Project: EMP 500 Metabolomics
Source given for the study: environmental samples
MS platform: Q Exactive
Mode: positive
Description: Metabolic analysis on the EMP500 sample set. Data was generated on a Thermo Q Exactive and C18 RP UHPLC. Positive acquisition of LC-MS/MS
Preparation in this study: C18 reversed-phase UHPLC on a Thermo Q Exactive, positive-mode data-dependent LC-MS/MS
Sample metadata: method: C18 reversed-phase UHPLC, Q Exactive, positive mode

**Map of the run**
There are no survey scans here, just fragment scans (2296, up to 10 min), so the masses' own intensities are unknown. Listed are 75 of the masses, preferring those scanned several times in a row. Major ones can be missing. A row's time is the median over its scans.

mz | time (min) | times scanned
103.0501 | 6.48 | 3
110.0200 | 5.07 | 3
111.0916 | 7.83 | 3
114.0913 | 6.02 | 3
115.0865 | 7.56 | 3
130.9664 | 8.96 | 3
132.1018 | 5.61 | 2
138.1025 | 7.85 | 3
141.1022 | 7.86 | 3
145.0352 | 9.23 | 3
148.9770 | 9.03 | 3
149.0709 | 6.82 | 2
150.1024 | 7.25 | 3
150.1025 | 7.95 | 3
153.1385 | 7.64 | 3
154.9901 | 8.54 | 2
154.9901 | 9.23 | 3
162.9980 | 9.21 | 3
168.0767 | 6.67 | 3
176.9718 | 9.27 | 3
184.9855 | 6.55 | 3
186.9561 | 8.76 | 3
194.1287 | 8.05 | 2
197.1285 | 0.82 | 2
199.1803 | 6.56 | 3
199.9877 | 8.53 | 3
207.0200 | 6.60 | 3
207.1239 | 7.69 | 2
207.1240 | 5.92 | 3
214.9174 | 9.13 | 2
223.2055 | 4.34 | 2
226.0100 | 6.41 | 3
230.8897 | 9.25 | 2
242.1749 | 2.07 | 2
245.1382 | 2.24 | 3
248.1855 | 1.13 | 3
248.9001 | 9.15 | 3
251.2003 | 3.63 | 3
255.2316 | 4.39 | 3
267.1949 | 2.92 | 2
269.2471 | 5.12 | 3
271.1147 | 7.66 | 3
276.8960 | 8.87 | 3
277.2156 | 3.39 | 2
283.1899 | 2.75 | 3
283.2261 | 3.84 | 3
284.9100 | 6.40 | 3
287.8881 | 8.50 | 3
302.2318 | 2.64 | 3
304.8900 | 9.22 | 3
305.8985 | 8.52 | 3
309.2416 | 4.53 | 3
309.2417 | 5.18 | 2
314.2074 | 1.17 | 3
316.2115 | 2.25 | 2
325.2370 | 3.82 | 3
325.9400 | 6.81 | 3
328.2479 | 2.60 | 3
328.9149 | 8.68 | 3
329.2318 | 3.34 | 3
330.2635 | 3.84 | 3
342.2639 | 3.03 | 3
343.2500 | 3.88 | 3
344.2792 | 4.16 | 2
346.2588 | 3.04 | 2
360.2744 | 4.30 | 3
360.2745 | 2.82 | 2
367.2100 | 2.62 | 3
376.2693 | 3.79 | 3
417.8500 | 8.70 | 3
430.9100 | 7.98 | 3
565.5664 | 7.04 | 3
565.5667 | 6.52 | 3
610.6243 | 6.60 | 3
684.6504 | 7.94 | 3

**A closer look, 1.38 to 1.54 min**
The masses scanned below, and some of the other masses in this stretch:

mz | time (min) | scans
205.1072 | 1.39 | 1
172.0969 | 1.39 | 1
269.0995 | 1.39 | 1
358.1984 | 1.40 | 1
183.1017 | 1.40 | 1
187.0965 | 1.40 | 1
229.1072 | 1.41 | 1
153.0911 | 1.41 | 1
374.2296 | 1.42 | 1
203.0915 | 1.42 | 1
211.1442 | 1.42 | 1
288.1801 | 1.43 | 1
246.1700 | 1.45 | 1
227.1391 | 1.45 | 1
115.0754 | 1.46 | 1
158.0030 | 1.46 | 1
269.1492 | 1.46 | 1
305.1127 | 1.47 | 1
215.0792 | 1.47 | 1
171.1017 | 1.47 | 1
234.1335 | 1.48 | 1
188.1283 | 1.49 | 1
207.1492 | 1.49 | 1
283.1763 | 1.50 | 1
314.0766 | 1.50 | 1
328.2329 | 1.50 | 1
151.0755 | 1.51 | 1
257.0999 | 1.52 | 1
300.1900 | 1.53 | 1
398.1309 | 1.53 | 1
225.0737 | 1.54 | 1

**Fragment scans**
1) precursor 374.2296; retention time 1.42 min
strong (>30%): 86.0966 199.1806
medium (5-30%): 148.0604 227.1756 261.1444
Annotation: [M+H]+ of C17H31N3O6; a weak lead is Ile-Ile-Glu, CCC(C)C(N)C(=O)NC(C(=O)NC(CCC(=O)O)C(=O)O)C(C)CC or something close to it. Confidence 0.51.
Assigned peaks:
- m/z 261.1444 C11H21N2O5+ loss of C6H11NO
- m/z 227.1756 C12H23N2O2+ loss of C5H9NO4
- m/z 199.1806 C11H23N2O+ loss of C6H9NO5
- m/z 148.0604 C5H10NO4+
- m/z 86.0966 C5H12N+
Possible structures for C17H31N3O6 [M+H]+ (probability):
- Ile-Ile-Glu, CCC(C)C(N)C(=O)NC(C(=O)NC(CCC(=O)O)C(=O)O)C(C)CC, p=16%
- Leu-Leu-Glu, CC(C)CC(N)C(=O)NC(CC(C)C)C(=O)NC(CCC(=O)O)C(=O)O, p=10%
- Ile-Leu-Glu, CCC(C)C(N)C(=O)NC(CC(C)C)C(=O)NC(CCC(=O)O)C(=O)O, p=7%
- Leu-Ile-Glu, CCC(C)C(NC(=O)C(N)CC(C)C)C(=O)NC(CCC(=O)O)C(=O)O, p=5%
- none of these, p=62%

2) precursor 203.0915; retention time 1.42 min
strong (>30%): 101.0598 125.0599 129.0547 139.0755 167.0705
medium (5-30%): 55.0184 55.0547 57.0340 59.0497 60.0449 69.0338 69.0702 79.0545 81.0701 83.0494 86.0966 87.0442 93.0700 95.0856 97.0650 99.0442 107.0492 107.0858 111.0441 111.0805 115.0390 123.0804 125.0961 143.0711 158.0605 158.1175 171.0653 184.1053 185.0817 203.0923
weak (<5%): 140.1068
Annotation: Ion formula C9H15O5+; adduct and structure open. Confidence 0.92.
Assigned peaks:
- m/z 203.0923 C9H15O5+ precursor
- m/z 185.0817 C9H13O4+ loss of H2O
- m/z 171.0653 C8H11O4+ loss of CH4O
- m/z 167.0705 C9H11O3+ loss of 2 H2O
- m/z 143.0711 C7H11O3+ loss of C2H4O2
- m/z 139.0755 C8H11O2+ loss of CH2O2 + H2O
- m/z 129.0547 C6H9O3+ loss of C3H6O2
- m/z 125.0961 C8H13O+ loss of CH2O4
- m/z 125.0599 C7H9O2+ loss of C2H6O3
- m/z 123.0804 C8H11O+ loss of CH4O4
- m/z 115.0390 C5H7O3+ loss of C4H8O2
- m/z 111.0805 C7H11O+ loss of C2H4O4
- m/z 111.0441 C6H7O2+ loss of C3H8O3
- m/z 107.0858 C8H11+ loss of CH4O5
- m/z 107.0492 C7H7O+
- m/z 101.0598 C5H9O2+ loss of C4H6O3
- m/z 99.0442 C5H7O2+ loss of C4H8O3
- m/z 97.0650 C6H9O+ loss of C3H6O4
- m/z 95.0856 C7H11+ loss of C2H4O5
- m/z 93.0700 C7H9+ loss of C2H6O5
- m/z 87.0442 C4H7O2+ loss of C5H8O3
- m/z 83.0494 C5H7O+ loss of C4H8O4
- m/z 81.0701 C6H9+ loss of C3H6O5
- m/z 79.0545 C6H7+ loss of C3H8O5
- m/z 69.0702 C5H9+ loss of C4H6O5
- m/z 69.0338 C4H5O+ loss of C5H10O4
- m/z 59.0497 C3H7O+ loss of C6H8O4
- m/z 57.0340 C3H5O+ loss of C6H10O4
- m/z 55.0547 C4H7+ loss of C5H8O5
- m/z 55.0184 C3H3O+ loss of C6H12O4

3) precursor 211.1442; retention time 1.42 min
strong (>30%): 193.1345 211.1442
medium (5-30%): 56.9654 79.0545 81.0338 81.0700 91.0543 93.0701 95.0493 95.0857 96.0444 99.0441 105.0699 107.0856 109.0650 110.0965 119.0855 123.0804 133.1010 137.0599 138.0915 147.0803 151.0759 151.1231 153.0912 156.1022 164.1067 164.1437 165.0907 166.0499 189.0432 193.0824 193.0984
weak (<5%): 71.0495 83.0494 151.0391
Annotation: Ion formula C11H19N2O2+; adduct and structure open. Confidence 1.00.
Assigned peaks:
- m/z 211.1442 C11H19N2O2+ precursor
- m/z 193.1345 C11H17N2O+ loss of H2O
- m/z 165.0907 C10H13O2+ loss of CH6N2
- m/z 164.1067 C10H14NO+ loss of CH5NO
- m/z 156.1022 C8H14NO2+ loss of C3H5N
- m/z 153.0912 C9H13O2+ loss of C2H6N2
- m/z 151.1231 C9H15N2+ loss of C2H4O2
- m/z 151.0759 C9H11O2+ loss of C2H8N2
- m/z 147.0803 C10H11O+
- m/z 138.0915 C8H12NO+ loss of C3H7NO
- m/z 137.0599 C8H9O2+ loss of C3H10N2
- m/z 133.1010 C10H13+ loss of CH6N2O2
- m/z 123.0804 C8H11O+ loss of C3H8N2O
- m/z 119.0855 C9H11+ loss of C2H8N2O2
- m/z 110.0965 C7H12N+ loss of C4H7NO2
- m/z 109.0650 C7H9O+ loss of C4H10N2O
- m/z 107.0856 C8H11+ loss of C3H8N2O2
- m/z 105.0699 C8H9+ loss of C3H10N2O2
- m/z 99.0441 C5H7O2+ loss of C6H12N2
- m/z 96.0444 C5H6NO+ loss of C6H13NO
- m/z 95.0857 C7H11+ loss of C4H8N2O2
- m/z 95.0493 C6H7O+ loss of C5H12N2O
- m/z 93.0701 C7H9+ loss of C4H10N2O2
- m/z 91.0543 C7H7+ loss of C4H12N2O2
- m/z 83.0494 C5H7O+ loss of C6H12N2O
- m/z 81.0700 C6H9+ loss of C5H10N2O2
- m/z 81.0338 C5H5O+ loss of C6H14N2O
- m/z 79.0545 C6H7+ loss of C5H12N2O2
- m/z 71.0495 C4H7O+ loss of C7H12N2O

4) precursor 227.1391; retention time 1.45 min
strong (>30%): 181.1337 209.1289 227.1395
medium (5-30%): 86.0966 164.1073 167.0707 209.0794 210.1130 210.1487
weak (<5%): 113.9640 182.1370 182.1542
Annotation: Likely formula C11H18N2O3 ([M+H]+, ion C11H19N2O3+). Confidence 0.92.
Assigned peaks:
- m/z 227.1395 C11H19N2O3+ precursor
- m/z 210.1130 C11H16NO3+ loss of NH3
- m/z 209.1289 C11H17N2O2+ loss of H2O
- m/z 181.1337 C10H17N2O+ loss of CH2O2
- m/z 167.0707 C9H11O3+ loss of C2H8N2
- m/z 164.1073 C10H14NO+ loss of CH5NO2
- m/z 86.0966 C5H12N+ loss of C6H7NO3

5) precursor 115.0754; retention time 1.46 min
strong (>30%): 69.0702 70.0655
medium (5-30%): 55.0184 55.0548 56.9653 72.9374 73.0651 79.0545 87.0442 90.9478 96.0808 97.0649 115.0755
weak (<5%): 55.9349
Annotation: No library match. No formula scored well. Mass differences fit C2H2O to 73.0651, CH2O2 to 69.0702. Small ions: 97.0649 C6H9O+, 87.0442 C4H7O2+, 73.0651 C4H9O+, 70.0655 C4H8N+, 69.0702 C5H9+, 55.0548 C4H7+, 55.0184 C3H3O+. Possible markers: 70.0655 (proline immonium).

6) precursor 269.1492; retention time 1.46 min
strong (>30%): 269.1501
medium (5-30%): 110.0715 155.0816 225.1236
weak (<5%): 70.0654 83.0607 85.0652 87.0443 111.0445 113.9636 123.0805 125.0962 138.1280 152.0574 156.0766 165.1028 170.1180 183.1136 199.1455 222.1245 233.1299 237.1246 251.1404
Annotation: Ion formula probably C13H21N2O4+. Confidence 0.58.
Assigned peaks:
- m/z 269.1501 C13H21N2O4+ precursor
- m/z 237.1246 C12H17N2O3+ loss of CH4O
- m/z 225.1236 C11H17N2O3+ loss of C2H4O
- m/z 183.1136 C9H15N2O2+ loss of C4H6O2
- m/z 170.1180 C9H16NO2+ loss of C4H5NO2
- m/z 165.1028 C9H13N2O+ loss of C4H8O3
- m/z 155.0816 C7H11N2O2+ loss of C6H10O2
- m/z 138.1280 C9H16N+ loss of C4H5NO4
- m/z 125.0962 C8H13O+ loss of C5H8N2O3
- m/z 123.0805 C8H11O+ loss of C5H10N2O3
- m/z 111.0445 C6H7O2+ loss of C7H14N2O2
- m/z 87.0443 C4H7O2+ loss of C9H14N2O2
- m/z 85.0652 C5H9O+ loss of C8H12N2O3
- m/z 83.0607 C4H7N2+ loss of C9H14O4
- m/z 70.0654 C4H8N+ loss of C9H13NO4

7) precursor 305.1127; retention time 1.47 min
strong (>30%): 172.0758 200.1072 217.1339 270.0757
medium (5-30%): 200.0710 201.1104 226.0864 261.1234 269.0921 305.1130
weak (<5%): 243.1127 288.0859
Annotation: Ion formula C15H17N2O5+; adduct and structure open. Confidence 0.93.
Assigned peaks:
- m/z 305.1130 C15H17N2O5+ precursor
- m/z 288.0859 C15H14NO5+ loss of NH3
- m/z 270.0757 C15H12NO4+ loss of H2O + NH3
- m/z 269.0921 C15H13N2O3+ loss of 2 H2O
- m/z 261.1234 C14H17N2O3+ loss of CO2
- m/z 243.1127 C14H15N2O2+ loss of CH2O3
- m/z 226.0864 C14H12NO2+ loss of CH5NO3
- m/z 217.1339 C13H17N2O+ loss of C2O4
- m/z 200.1072 C13H14NO+ loss of C2H3NO4
- m/z 200.0710 C12H10NO2+ loss of C3H7NO3
- m/z 172.0758 C11H10NO+ loss of C4H7NO4

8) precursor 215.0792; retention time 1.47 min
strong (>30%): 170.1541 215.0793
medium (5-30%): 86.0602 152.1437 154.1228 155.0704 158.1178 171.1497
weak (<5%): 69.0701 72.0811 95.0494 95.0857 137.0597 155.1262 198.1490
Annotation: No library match. No formula scored well. Small ions: 155.0704 C8H11O3+, 95.0857 C7H11+, 86.0602 C4H8NO+, 72.0811 C4H10N+.

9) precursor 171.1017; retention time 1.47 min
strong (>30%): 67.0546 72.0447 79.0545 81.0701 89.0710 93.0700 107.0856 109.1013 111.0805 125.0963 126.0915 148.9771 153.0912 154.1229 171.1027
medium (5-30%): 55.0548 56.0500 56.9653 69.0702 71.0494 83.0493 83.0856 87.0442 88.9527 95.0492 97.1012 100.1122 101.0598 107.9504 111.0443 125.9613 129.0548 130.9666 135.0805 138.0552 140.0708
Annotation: Likely formula C9H14O3 ([M+H]+, ion C9H15O3+). Confidence 0.82.
Assigned peaks:
- m/z 171.1027 C9H15O3+ precursor
- m/z 153.0912 C9H13O2+ loss of H2O
- m/z 135.0805 C9H11O+ loss of 2 H2O
- m/z 129.0548 C6H9O3+ loss of C3H6
- m/z 125.0963 C8H13O+ loss of CH2O2
- m/z 111.0805 C7H11O+ loss of C2H4O2
- m/z 111.0443 C6H7O2+ loss of C3H8O
- m/z 109.1013 C8H13+ loss of CH2O3
- m/z 107.0856 C8H11+ loss of CH2O2 + H2O
- m/z 101.0598 C5H9O2+ loss of C4H6O
- m/z 97.1012 C7H13+ loss of C2H2O3
- m/z 95.0492 C6H7O+ loss of C3H8O2
- m/z 93.0700 C7H9+ loss of C2H6O3
- m/z 87.0442 C4H7O2+ loss of C5H8O
- m/z 83.0856 C6H11+ loss of C3H4O3
- m/z 83.0493 C5H7O+ loss of C4H8O2
- m/z 81.0701 C6H9+ loss of C3H6O3
- m/z 79.0545 C6H7+ loss of C3H8O3
- m/z 71.0494 C4H7O+ loss of C5H8O2
- m/z 69.0702 C5H9+ loss of C4H6O3
- m/z 67.0546 C5H7+ loss of C4H8O3
- m/z 55.0548 C4H7+ loss of C5H8O3

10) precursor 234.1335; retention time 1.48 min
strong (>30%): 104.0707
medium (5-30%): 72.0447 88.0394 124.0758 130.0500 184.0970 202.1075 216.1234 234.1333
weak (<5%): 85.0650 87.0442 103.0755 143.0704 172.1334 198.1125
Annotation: Tentatively Methyl pantothenate, COC(=O)CCNC(=O)C(O)C(C)(C)CO (C10H19NO5, [M+H]+). Confidence 0.65. Class: Carboxylic acids and derivatives.
Assigned peaks:
- m/z 234.1333 C10H20NO5+ precursor
- m/z 216.1234 C10H18NO4+ loss of H2O
- m/z 202.1075 C9H16NO4+ loss of CH4O
- m/z 198.1125 C10H16NO3+ loss of 2 H2O
- m/z 184.0970 C9H14NO3+
- m/z 172.1334 C9H18NO2+ loss of CH2O3
- m/z 143.0704 C7H11O3+ loss of C3H9NO2
- m/z 130.0500 C5H8NO3+ loss of C5H12O2
- m/z 124.0758 C7H10NO+
- m/z 104.0707 C4H10NO2+ loss of C6H10O3
- m/z 103.0755 C5H11O2+ loss of C5H9NO3
- m/z 88.0394 C3H6NO2+ loss of C7H14O3
- m/z 87.0442 C4H7O2+ loss of C6H13NO3
- m/z 85.0650 C5H9O+ loss of C5H11NO4
- m/z 72.0447 C3H6NO+ loss of C7H14O4
Possible structures for C10H19NO5 [M+H]+ (probability):
- Methyl pantothenate, COC(=O)CCNC(=O)C(O)C(C)(C)CO, p=65%
- none of these, p=35%

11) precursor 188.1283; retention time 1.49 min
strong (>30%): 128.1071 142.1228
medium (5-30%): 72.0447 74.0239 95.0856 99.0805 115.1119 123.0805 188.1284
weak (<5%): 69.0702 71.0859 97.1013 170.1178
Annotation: Tentatively 2-amino-4-oxononanoic acid, CCCCCC(=O)CC(N)C(=O)O (C9H17NO3, [M+H]+). Confidence 0.52.
Assigned peaks:
- m/z 188.1284 C9H18NO3+ precursor
- m/z 170.1178 C9H16NO2+ loss of H2O
- m/z 142.1228 C8H16NO+ loss of CH2O2
- m/z 128.1071 C7H14NO+ loss of C2H4O2
- m/z 123.0805 C8H11O+
- m/z 115.1119 C7H15O+ loss of C2H3NO2
- m/z 99.0805 C6H11O+ loss of C3H7NO2
- m/z 97.1013 C7H13+ loss of C2H5NO3
- m/z 95.0856 C7H11+ loss of C2H7NO3
- m/z 74.0239 C2H4NO2+ loss of C7H14O
- m/z 72.0447 C3H6NO+ loss of C6H12O2
- m/z 71.0859 C5H11+ loss of C4H7NO3
- m/z 69.0702 C5H9+ loss of C4H9NO3
Possible structures for C9H17NO3 [M+H]+ (probability):
- 2-amino-4-oxononanoic acid, CCCCCC(=O)CC(N)C(=O)O, p=52%
- none of these, p=48%

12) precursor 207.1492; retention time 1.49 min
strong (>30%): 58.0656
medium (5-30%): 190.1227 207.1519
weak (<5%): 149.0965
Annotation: Tentatively Norlidocaine, CCNCC(=O)Nc1c(C)cccc1C (C12H18N2O, [M+H]+). Confidence 0.60. Class: Carboxylic acids and derivatives.
Assigned peaks:
- m/z 190.1227 C12H16NO+ loss of NH3
- m/z 149.0965 C10H13O+ loss of C2H6N2
- m/z 58.0656 C3H8N+ loss of C9H11NO
Possible structures for C12H18N2O [M+H]+ (probability):
- Norlidocaine, CCNCC(=O)Nc1c(C)cccc1C, p=60%
- none of these, p=40%

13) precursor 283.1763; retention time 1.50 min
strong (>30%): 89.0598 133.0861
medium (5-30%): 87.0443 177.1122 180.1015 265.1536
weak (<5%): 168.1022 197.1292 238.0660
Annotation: Level 3: C12H26O7 | [M+H]+ | Hexaethylene glycol or isomer | OCCOCCOCCOCCOCCOCCO. Compound class: Organic oxygen compounds > Organooxygen compounds.
Assigned peaks:
- m/z 177.1122 C8H17O4+ loss of C4H10O3
- m/z 133.0861 C6H13O3+ loss of C6H14O4
- m/z 89.0598 C4H9O2+ loss of C8H18O5
- m/z 87.0443 C4H7O2+

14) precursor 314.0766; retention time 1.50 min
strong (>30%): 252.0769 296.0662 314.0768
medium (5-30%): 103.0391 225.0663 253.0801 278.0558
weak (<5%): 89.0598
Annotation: Likely formula C15H11N3O5 ([M+H]+, ion C15H12N3O5+). Confidence 0.97.
Assigned peaks:
- m/z 314.0768 C15H12N3O5+ precursor
- m/z 296.0662 C15H10N3O4+ loss of H2O
- m/z 278.0558 C15H8N3O3+ loss of 2 H2O
- m/z 252.0769 C14H10N3O2+ loss of CH2O3
- m/z 225.0663 C13H9N2O2+ loss of C2H3NO3

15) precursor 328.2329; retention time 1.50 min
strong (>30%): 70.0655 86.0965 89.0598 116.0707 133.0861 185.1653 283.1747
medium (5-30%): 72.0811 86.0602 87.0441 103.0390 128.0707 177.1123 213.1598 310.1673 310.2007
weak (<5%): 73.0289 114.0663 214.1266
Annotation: Ion formula probably C14H34NO7+. Confidence 0.85. Class: Organooxygen compounds. A better scan would help confirm this.
Assigned peaks:
- m/z 283.1747 C12H27O7+ loss of C2H7N
- m/z 177.1123 C8H17O4+
- m/z 133.0861 C6H13O3+
- m/z 103.0390 C4H7O3+
- m/z 89.0598 C4H9O2+
- m/z 87.0441 C4H7O2+
- m/z 73.0289 C3H5O2+

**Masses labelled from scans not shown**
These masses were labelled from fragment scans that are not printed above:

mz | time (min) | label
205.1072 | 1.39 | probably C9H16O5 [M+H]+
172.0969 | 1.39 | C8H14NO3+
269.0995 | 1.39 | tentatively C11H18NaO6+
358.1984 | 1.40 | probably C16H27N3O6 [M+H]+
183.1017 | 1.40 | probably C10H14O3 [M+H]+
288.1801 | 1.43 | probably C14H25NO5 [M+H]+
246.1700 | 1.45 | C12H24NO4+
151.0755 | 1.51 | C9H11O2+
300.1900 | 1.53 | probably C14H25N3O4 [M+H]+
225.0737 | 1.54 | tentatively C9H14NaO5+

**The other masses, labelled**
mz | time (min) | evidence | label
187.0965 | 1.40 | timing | probably [M+H-H2O]+ of the molecule that gives 205.1072 (C9H16O5)
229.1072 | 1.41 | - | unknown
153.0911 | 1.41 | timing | probably [M+H-H2O]+ of the molecule that gives 171.1017 (C9H14O3)
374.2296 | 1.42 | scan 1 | tentatively Ile-Ile-Glu or an isomer, C17H31N3O6 [M+H]+
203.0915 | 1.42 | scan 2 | C9H15O5+
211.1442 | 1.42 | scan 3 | C11H19N2O2+
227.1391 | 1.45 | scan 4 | probably C11H18N2O3 [M+H]+
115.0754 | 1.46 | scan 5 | unknown
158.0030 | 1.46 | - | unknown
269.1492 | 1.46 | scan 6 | tentatively C13H21N2O4+
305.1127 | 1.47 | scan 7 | C15H17N2O5+
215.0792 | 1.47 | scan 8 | unknown
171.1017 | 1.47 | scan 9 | probably C9H14O3 [M+H]+
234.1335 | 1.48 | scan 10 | tentatively Methyl pantothenate, C10H19NO5 [M+H]+
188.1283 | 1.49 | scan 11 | tentatively 2-amino-4-oxononanoic acid, C9H17NO3 [M+H]+
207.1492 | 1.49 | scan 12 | tentatively Norlidocaine, C12H18N2O [M+H]+
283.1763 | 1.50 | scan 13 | tentatively Hexaethylene glycol or an isomer, C12H26O7 [M+H]+, usually a lab contaminant
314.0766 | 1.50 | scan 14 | probably C15H11N3O5 [M+H]+
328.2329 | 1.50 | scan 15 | tentatively C14H34NO7+
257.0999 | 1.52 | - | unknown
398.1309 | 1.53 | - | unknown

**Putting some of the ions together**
- At 1.39 min, 2 masses probably come from one molecule, C9H16O5: 205.1072 [M+H]+ and 187.0965 [M+H-H2O]+.
- At 1.47 min, 2 masses probably come from one molecule, C9H14O3: 171.1017 [M+H]+ and 153.0911 [M+H-H2O]+.